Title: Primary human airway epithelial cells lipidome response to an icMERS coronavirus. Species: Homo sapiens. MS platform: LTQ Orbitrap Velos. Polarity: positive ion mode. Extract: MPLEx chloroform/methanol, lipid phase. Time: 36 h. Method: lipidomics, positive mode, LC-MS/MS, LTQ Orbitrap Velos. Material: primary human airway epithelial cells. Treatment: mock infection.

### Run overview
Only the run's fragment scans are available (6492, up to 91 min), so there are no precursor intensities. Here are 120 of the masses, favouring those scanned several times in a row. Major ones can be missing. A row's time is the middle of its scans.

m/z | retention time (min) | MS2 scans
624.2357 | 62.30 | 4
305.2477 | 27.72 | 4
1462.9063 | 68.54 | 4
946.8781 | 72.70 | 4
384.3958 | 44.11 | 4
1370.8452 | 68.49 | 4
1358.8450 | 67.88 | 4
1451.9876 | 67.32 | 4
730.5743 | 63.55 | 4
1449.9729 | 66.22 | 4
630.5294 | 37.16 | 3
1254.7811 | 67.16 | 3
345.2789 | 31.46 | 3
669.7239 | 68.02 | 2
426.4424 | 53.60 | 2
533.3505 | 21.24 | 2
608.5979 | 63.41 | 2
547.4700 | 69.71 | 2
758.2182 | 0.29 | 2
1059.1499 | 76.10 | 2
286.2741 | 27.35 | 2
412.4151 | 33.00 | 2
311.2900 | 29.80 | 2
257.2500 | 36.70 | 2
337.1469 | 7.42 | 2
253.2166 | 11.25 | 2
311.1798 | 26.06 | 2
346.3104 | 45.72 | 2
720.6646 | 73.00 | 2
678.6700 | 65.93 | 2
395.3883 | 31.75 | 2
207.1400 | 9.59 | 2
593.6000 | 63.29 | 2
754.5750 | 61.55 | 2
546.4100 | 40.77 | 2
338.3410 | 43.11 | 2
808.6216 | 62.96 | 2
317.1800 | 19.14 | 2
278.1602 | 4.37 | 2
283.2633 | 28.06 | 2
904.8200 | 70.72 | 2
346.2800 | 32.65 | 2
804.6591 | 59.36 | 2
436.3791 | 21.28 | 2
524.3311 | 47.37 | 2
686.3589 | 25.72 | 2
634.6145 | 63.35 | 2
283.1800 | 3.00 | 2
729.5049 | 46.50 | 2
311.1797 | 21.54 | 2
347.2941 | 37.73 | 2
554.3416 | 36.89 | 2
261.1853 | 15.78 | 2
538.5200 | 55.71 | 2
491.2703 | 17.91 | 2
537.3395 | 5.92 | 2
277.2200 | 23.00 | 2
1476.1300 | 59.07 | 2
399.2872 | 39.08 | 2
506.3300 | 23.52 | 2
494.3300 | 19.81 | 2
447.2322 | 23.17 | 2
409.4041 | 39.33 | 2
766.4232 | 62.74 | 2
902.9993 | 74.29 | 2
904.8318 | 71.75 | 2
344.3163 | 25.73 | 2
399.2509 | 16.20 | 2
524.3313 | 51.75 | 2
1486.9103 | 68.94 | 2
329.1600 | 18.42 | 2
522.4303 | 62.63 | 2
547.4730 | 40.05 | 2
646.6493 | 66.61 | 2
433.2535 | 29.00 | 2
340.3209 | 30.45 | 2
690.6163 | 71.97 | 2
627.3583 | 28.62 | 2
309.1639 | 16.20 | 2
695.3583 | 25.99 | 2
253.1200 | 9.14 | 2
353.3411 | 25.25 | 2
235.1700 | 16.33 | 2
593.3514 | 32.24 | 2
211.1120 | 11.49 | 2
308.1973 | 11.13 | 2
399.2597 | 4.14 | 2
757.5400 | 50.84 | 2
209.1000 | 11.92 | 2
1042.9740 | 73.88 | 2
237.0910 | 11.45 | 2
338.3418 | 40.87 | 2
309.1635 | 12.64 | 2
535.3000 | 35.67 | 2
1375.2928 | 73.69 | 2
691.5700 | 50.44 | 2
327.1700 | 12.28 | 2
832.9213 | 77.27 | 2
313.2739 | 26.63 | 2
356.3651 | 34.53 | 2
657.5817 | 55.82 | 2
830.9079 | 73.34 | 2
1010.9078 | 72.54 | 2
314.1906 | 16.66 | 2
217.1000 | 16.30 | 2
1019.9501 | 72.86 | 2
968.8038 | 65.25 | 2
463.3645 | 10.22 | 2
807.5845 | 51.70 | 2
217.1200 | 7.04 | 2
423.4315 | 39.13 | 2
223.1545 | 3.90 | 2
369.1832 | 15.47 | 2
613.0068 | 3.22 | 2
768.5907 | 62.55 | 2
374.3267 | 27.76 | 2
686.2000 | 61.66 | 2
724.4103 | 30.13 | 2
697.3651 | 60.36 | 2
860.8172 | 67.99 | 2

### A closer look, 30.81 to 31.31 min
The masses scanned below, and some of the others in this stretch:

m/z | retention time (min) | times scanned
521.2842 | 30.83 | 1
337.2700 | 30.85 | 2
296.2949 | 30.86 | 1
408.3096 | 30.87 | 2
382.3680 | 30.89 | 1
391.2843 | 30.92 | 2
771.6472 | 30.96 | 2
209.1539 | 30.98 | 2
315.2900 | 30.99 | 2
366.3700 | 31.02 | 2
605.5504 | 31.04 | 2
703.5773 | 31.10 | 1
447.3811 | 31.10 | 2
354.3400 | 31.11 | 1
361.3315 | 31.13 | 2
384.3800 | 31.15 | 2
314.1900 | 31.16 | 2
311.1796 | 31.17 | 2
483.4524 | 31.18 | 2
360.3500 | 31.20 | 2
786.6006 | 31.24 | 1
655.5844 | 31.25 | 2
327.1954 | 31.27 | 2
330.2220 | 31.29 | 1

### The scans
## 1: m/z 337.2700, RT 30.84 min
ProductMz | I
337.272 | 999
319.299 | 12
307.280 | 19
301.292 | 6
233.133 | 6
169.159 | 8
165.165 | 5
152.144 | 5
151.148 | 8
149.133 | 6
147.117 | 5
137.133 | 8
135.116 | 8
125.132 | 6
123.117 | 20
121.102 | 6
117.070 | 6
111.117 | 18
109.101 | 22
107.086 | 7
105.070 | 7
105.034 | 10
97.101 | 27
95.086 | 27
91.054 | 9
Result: Low-mass fragments fit 169.159 C11H21O+, 152.144 C10H18N+, 137.133 C10H17+, 125.132 C9H17+, 123.117 C9H15+, 121.102 C9H13+, 117.070 C9H9+, 111.117 C8H15+, 109.101 C8H13+, 107.086 C8H11+, 105.070 C8H9+, 97.101 C7H13+, 95.086 C7H11+, 91.054 C7H7+. Possible markers: 91.054 (benzyl or tropylium).

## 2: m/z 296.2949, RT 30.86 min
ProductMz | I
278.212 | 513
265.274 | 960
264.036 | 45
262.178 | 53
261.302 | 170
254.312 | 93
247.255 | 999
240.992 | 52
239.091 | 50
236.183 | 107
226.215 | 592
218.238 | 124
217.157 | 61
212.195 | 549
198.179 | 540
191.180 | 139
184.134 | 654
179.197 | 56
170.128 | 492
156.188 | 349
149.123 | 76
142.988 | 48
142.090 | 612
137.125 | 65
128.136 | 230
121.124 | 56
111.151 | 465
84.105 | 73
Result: Tentative composition C19H38NO+. A better scan would help confirm this. Much of the strong signal is not assigned to this ion.

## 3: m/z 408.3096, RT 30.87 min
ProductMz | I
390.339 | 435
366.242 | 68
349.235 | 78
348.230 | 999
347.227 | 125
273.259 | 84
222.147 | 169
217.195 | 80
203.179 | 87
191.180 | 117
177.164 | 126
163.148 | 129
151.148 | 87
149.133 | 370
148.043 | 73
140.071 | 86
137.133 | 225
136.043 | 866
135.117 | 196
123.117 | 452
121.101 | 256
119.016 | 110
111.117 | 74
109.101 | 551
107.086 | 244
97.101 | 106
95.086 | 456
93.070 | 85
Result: Low-mass fragments fit 163.148 C12H19+, 151.148 C11H19+, 149.133 C11H17+, 140.071 C7H10NO2+, 137.133 C10H17+, 135.117 C10H15+, 123.117 C9H15+, 121.101 C9H13+, 111.117 C8H15+, 109.101 C8H13+, 107.086 C8H11+, 97.101 C7H13+, 95.086 C7H11+, 93.070 C7H9+.

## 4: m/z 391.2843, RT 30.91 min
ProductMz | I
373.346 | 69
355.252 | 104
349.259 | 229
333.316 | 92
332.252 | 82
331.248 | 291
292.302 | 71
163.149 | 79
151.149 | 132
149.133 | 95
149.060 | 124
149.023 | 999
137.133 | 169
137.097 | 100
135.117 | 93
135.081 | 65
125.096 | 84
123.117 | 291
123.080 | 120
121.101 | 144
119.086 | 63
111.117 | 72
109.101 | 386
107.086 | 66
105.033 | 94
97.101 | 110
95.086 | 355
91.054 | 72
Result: Ion C24H39O4+, likely [M+H]+ of C24H38O4; structure open.
Structure candidates for C24H38O4 [M+H]+, most likely first: 0.14 Dioctyl Phthalate, CCCCCCCCOC(=O)c1ccccc1C(=O)OCCCCCCCC; 0.86 something else
Assigned peaks: 163.149 C12H19+; 151.149 C11H19+; 149.133 C11H17+; 149.060 C9H9O2+; 149.023 C8H5O3+; 137.133 C10H17+; 137.097 C9H13O+; 135.117 C10H15+; 135.081 C9H11O+; 125.096 C8H13O+; 123.117 C9H15+; 123.080 C8H11O+; 121.101 C9H13+; 119.086 C9H11+; 111.117 C8H15+; 109.101 C8H13+; 107.086 C8H11+; 105.033 C7H5O+; 97.101 C7H13+; 95.086 C7H11+; 91.054 C7H7+

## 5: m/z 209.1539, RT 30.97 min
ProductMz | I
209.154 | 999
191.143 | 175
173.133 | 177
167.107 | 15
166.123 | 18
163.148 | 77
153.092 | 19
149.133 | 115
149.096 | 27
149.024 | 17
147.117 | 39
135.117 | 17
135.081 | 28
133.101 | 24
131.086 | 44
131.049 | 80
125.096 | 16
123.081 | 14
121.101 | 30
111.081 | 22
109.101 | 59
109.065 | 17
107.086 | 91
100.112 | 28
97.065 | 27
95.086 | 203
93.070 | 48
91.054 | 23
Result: Composition C13H21O2+; not identified further.
Assigned peaks: 209.154 C13H21O2+ (precursor); 191.143 C13H19O+ (loss of H2O); 173.133 C13H17+ (loss of 2 H2O); 167.107 C10H15O2+ (loss of C3H6); 163.148 C12H19+ (loss of CH2O2); 153.092 C9H13O2+ (loss of C4H8); 149.133 C11H17+ (loss of C2H4O2); 149.096 C10H13O+ (loss of C3H8O); 147.117 C11H15+ (loss of C2H6O2); 135.117 C10H15+ (loss of C3H6O2); 135.081 C9H11O+ (loss of C4H10O); 133.101 C10H13+ (loss of C3H8O2); 131.086 C10H11+; 125.096 C8H13O+ (loss of C5H8O); 123.081 C8H11O+ (loss of C5H10O); 121.101 C9H13+ (loss of C4H8O2); 111.081 C7H11O+ (loss of C6H10O); 109.101 C8H13+; 109.065 C7H9O+; 107.086 C8H11+; 97.065 C6H9O+; 95.086 C7H11+; 93.070 C7H9+; 91.054 C7H7+

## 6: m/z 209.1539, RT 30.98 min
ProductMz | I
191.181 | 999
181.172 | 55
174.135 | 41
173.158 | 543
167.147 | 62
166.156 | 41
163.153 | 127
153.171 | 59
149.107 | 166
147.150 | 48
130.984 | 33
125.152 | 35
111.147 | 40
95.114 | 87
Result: Composition C13H21O2+; not identified further. A better scan would help confirm this. Much of the strong signal is not assigned to this ion.

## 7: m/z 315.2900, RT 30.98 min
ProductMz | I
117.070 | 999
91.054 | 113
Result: Low-mass fragments fit 91.054 C7H7+. Tentative formulas, best first: C19H39O3+ 0.62. If right, neutral C19H38O3, [M+H]+.

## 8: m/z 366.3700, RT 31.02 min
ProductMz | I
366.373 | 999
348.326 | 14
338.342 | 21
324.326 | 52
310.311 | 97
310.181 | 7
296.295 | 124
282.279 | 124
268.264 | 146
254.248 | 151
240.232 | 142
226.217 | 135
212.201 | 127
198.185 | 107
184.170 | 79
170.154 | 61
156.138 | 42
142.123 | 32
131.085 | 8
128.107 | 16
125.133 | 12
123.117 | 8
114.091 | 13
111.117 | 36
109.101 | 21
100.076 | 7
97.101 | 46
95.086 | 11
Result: Low-mass fragments fit 156.138 C9H18NO+, 142.123 C8H16NO+, 125.133 C9H17+, 123.117 C9H15+, 111.117 C8H15+, 109.101 C8H13+, 97.101 C7H13+, 95.086 C7H11+.

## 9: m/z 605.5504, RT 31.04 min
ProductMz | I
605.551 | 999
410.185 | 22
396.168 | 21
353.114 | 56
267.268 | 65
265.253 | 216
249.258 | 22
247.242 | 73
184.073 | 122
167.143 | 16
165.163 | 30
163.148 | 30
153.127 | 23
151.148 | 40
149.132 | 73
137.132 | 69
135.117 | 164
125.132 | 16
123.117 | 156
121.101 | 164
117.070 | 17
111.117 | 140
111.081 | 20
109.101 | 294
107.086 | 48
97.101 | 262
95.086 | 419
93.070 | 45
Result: Ion C39H73O4+, likely [M+H-H2O]+ of C39H74O5; structure open. Class: Glycerolipids.
Assigned peaks: 605.551 C39H73O4+ (precursor); 267.268 C18H35O+; 265.253 C18H33O+; 249.258 C18H33+; 247.242 C18H31+; 165.163 C12H21+; 163.148 C12H19+; 153.127 C10H17O+; 151.148 C11H19+; 149.132 C11H17+; 137.132 C10H17+; 135.117 C10H15+; 123.117 C9H15+; 121.101 C9H13+; 117.070 C9H9+; 111.117 C8H15+; 111.081 C7H11O+; 109.101 C8H13+; 107.086 C8H11+; 97.101 C7H13+; 95.086 C7H11+; 93.070 C7H9+

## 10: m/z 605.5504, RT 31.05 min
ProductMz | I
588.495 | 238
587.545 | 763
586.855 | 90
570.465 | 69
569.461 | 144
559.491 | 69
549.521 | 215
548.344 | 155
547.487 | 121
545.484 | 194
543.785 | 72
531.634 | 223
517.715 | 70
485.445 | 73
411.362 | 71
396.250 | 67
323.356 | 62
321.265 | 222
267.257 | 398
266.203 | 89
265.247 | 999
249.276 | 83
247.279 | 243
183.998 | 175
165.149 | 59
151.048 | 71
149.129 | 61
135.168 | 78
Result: Composition C39H73O4+; not identified further. A better scan would help confirm this.

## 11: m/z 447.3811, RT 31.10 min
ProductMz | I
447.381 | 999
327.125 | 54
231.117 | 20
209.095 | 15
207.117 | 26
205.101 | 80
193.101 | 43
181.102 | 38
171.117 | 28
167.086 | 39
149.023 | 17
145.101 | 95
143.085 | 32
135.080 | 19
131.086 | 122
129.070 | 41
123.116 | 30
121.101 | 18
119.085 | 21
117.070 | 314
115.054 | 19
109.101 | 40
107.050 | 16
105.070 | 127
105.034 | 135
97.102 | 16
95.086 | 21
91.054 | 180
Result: Low-mass fragments fit 171.117 C13H15+, 145.101 C11H13+, 143.085 C11H11+, 131.086 C10H11+, 129.070 C10H9+, 123.116 C9H15+, 121.101 C9H13+, 119.085 C9H11+, 117.070 C9H9+, 115.054 C9H7+, 109.101 C8H13+, 107.050 C7H7O+, 105.070 C8H9+, 97.102 C7H13+, 95.086 C7H11+, 91.054 C7H7+. Possible markers: 91.054 (benzyl or tropylium). Tentative formulas, best first: C29H51O3+ 0.45.

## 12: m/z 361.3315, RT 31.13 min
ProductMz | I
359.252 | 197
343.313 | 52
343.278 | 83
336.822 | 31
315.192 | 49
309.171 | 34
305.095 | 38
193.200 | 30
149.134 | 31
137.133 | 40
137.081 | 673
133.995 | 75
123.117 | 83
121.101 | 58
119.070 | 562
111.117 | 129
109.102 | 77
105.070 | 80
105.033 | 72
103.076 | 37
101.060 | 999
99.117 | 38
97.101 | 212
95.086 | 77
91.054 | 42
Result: Tentative formulas, best first: C21H45O4+ 0.55. If right, neutral C21H44O4, [M+H]+. If C21H45O4+: assigned ions: 137.133 C10H17+, 137.081 C5H13O4+, 123.117 C9H15+, 121.101 C9H13+, 119.070 C5H11O3+, 111.117 C8H15+, 109.102 C8H13+, 105.070 C8H9+, 101.060 C5H9O2+, 97.101 C7H13+, 95.086 C7H11+, 91.054 C7H7+.

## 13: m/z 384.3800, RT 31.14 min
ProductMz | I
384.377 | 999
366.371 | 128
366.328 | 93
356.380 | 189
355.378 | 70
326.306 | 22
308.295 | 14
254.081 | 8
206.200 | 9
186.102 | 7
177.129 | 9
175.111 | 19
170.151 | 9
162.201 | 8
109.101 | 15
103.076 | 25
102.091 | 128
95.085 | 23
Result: Mass differences fit H2O to 366.371. Low-mass fragments fit 109.101 C8H13+, 103.076 C5H11O2+, 102.091 C5H12NO+, 95.085 C7H11+.

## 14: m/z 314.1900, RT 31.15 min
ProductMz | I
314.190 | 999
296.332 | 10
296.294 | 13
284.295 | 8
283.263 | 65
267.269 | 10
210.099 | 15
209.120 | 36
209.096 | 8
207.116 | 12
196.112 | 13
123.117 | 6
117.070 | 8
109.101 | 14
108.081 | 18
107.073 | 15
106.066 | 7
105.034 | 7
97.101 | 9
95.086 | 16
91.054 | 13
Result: Low-mass fragments fit 123.117 C9H15+, 117.070 C9H9+, 109.101 C8H13+, 108.081 C7H10N+, 106.066 C7H8N+, 97.101 C7H13+, 95.086 C7H11+, 91.054 C7H7+. Possible markers: 91.054 (benzyl or tropylium).

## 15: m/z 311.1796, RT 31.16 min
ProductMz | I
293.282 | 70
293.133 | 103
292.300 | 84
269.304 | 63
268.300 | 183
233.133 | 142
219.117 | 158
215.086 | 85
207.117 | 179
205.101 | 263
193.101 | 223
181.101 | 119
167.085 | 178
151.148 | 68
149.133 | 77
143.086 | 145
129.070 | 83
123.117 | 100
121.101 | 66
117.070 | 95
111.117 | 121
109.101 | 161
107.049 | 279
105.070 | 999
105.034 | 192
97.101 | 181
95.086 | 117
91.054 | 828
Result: Mass differences fit C6H6 to 233.133. Tentative formulas, best first: C24H23+ 0.65; C21H24FO+ 0.30. If C24H23+: peaks explained: 233.133 C18H17+, 219.117 C17H15+, 215.086 C17H11+, 207.117 C16H15+, 205.101 C16H13+, 193.101 C15H13+, 181.101 C14H13+, 167.085 C13H11+, 143.086 C11H11+, 129.070 C10H9+, 123.117 C9H15+, 121.101 C9H13+, 117.070 C9H9+, 111.117 C8H15+, 109.101 C8H13+, 105.070 C8H9+, 97.101 C7H13+, 95.086 C7H11+, 91.054 C7H7+.

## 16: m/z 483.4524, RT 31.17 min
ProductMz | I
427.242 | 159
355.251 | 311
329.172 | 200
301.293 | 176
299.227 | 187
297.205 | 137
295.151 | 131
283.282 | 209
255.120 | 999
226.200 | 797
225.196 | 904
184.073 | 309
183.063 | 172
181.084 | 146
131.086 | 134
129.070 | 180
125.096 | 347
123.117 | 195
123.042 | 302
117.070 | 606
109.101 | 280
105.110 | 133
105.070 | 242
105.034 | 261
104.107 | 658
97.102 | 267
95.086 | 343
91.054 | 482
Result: Low-mass fragments fit 131.086 C10H11+, 129.070 C10H9+, 123.117 C9H15+, 117.070 C9H9+, 109.101 C8H13+, 105.070 C8H9+, 104.107 C5H14NO+, 97.102 C7H13+, 95.086 C7H11+, 91.054 C7H7+. Possible markers: 104.107 (choline), 91.054 (benzyl or tropylium).

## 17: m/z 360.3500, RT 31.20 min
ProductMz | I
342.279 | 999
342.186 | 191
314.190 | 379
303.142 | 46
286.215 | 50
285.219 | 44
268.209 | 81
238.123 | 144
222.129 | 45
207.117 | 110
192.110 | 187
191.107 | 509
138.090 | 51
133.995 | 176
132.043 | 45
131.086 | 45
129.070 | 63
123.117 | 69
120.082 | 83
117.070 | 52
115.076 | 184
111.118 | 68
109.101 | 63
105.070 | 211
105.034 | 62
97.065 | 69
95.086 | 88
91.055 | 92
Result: Low-mass fragments fit 129.070 C10H9+, 123.117 C9H15+, 120.082 C8H10N+, 117.070 C9H9+, 115.076 C6H11O2+, 111.118 C8H15+, 109.101 C8H13+, 105.070 C8H9+, 97.065 C6H9O+, 95.086 C7H11+, 91.055 C7H7+.

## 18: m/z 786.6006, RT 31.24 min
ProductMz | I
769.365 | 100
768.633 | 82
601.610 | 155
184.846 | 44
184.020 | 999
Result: Tentative composition C44H85NO8P+.

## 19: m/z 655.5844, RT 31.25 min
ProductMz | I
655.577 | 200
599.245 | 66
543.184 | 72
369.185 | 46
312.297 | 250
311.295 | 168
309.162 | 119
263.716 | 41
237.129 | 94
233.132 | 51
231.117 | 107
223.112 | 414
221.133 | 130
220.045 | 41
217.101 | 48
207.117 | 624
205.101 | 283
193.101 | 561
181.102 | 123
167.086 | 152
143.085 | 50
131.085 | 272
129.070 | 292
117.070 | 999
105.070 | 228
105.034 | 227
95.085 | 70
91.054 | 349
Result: Low-mass fragments fit 143.085 C11H11+, 131.085 C10H11+, 129.070 C10H9+, 117.070 C9H9+, 105.070 C8H9+, 95.085 C7H11+, 91.054 C7H7+. Possible markers: 91.054 (benzyl or tropylium). Tentative formulas, best first: C40H79O6+ 0.38.

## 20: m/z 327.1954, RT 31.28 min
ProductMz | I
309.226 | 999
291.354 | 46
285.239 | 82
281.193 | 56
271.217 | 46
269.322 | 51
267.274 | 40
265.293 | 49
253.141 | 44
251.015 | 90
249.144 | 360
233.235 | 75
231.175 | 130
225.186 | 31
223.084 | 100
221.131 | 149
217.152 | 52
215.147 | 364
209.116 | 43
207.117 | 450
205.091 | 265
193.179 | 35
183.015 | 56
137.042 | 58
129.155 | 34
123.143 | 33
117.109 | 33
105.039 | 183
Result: Composition C21H27O3+; not identified further. A better scan would help confirm this.

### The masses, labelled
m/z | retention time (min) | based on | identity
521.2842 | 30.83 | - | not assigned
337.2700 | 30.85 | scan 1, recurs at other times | not assigned (perhaps background, or a peak's tail)
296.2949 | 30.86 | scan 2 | tentatively C19H38NO+ (the spectrum may be mixed)
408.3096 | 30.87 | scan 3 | not assigned
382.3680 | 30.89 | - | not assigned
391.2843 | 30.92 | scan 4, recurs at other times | probably C24H38O4 [M+H]+ (perhaps background, or a peak's tail)
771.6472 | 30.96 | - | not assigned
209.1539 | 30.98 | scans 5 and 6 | C13H21O2+
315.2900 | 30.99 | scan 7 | not assigned
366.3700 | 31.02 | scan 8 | not assigned
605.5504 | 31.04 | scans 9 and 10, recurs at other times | probably C39H74O5 [M+H-H2O]+ (perhaps background, or a peak's tail)
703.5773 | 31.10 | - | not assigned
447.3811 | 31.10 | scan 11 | not assigned
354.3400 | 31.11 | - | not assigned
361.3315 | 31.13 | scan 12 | not assigned
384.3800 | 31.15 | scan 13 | not assigned
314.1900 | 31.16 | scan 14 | not assigned
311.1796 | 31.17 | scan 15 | not assigned
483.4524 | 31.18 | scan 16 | not assigned
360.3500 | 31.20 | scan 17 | not assigned
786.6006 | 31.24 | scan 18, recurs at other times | tentatively C44H85NO8P+ (perhaps background, or a peak's tail)
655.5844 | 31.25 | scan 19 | not assigned
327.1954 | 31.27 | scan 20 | probably C21H27O3+
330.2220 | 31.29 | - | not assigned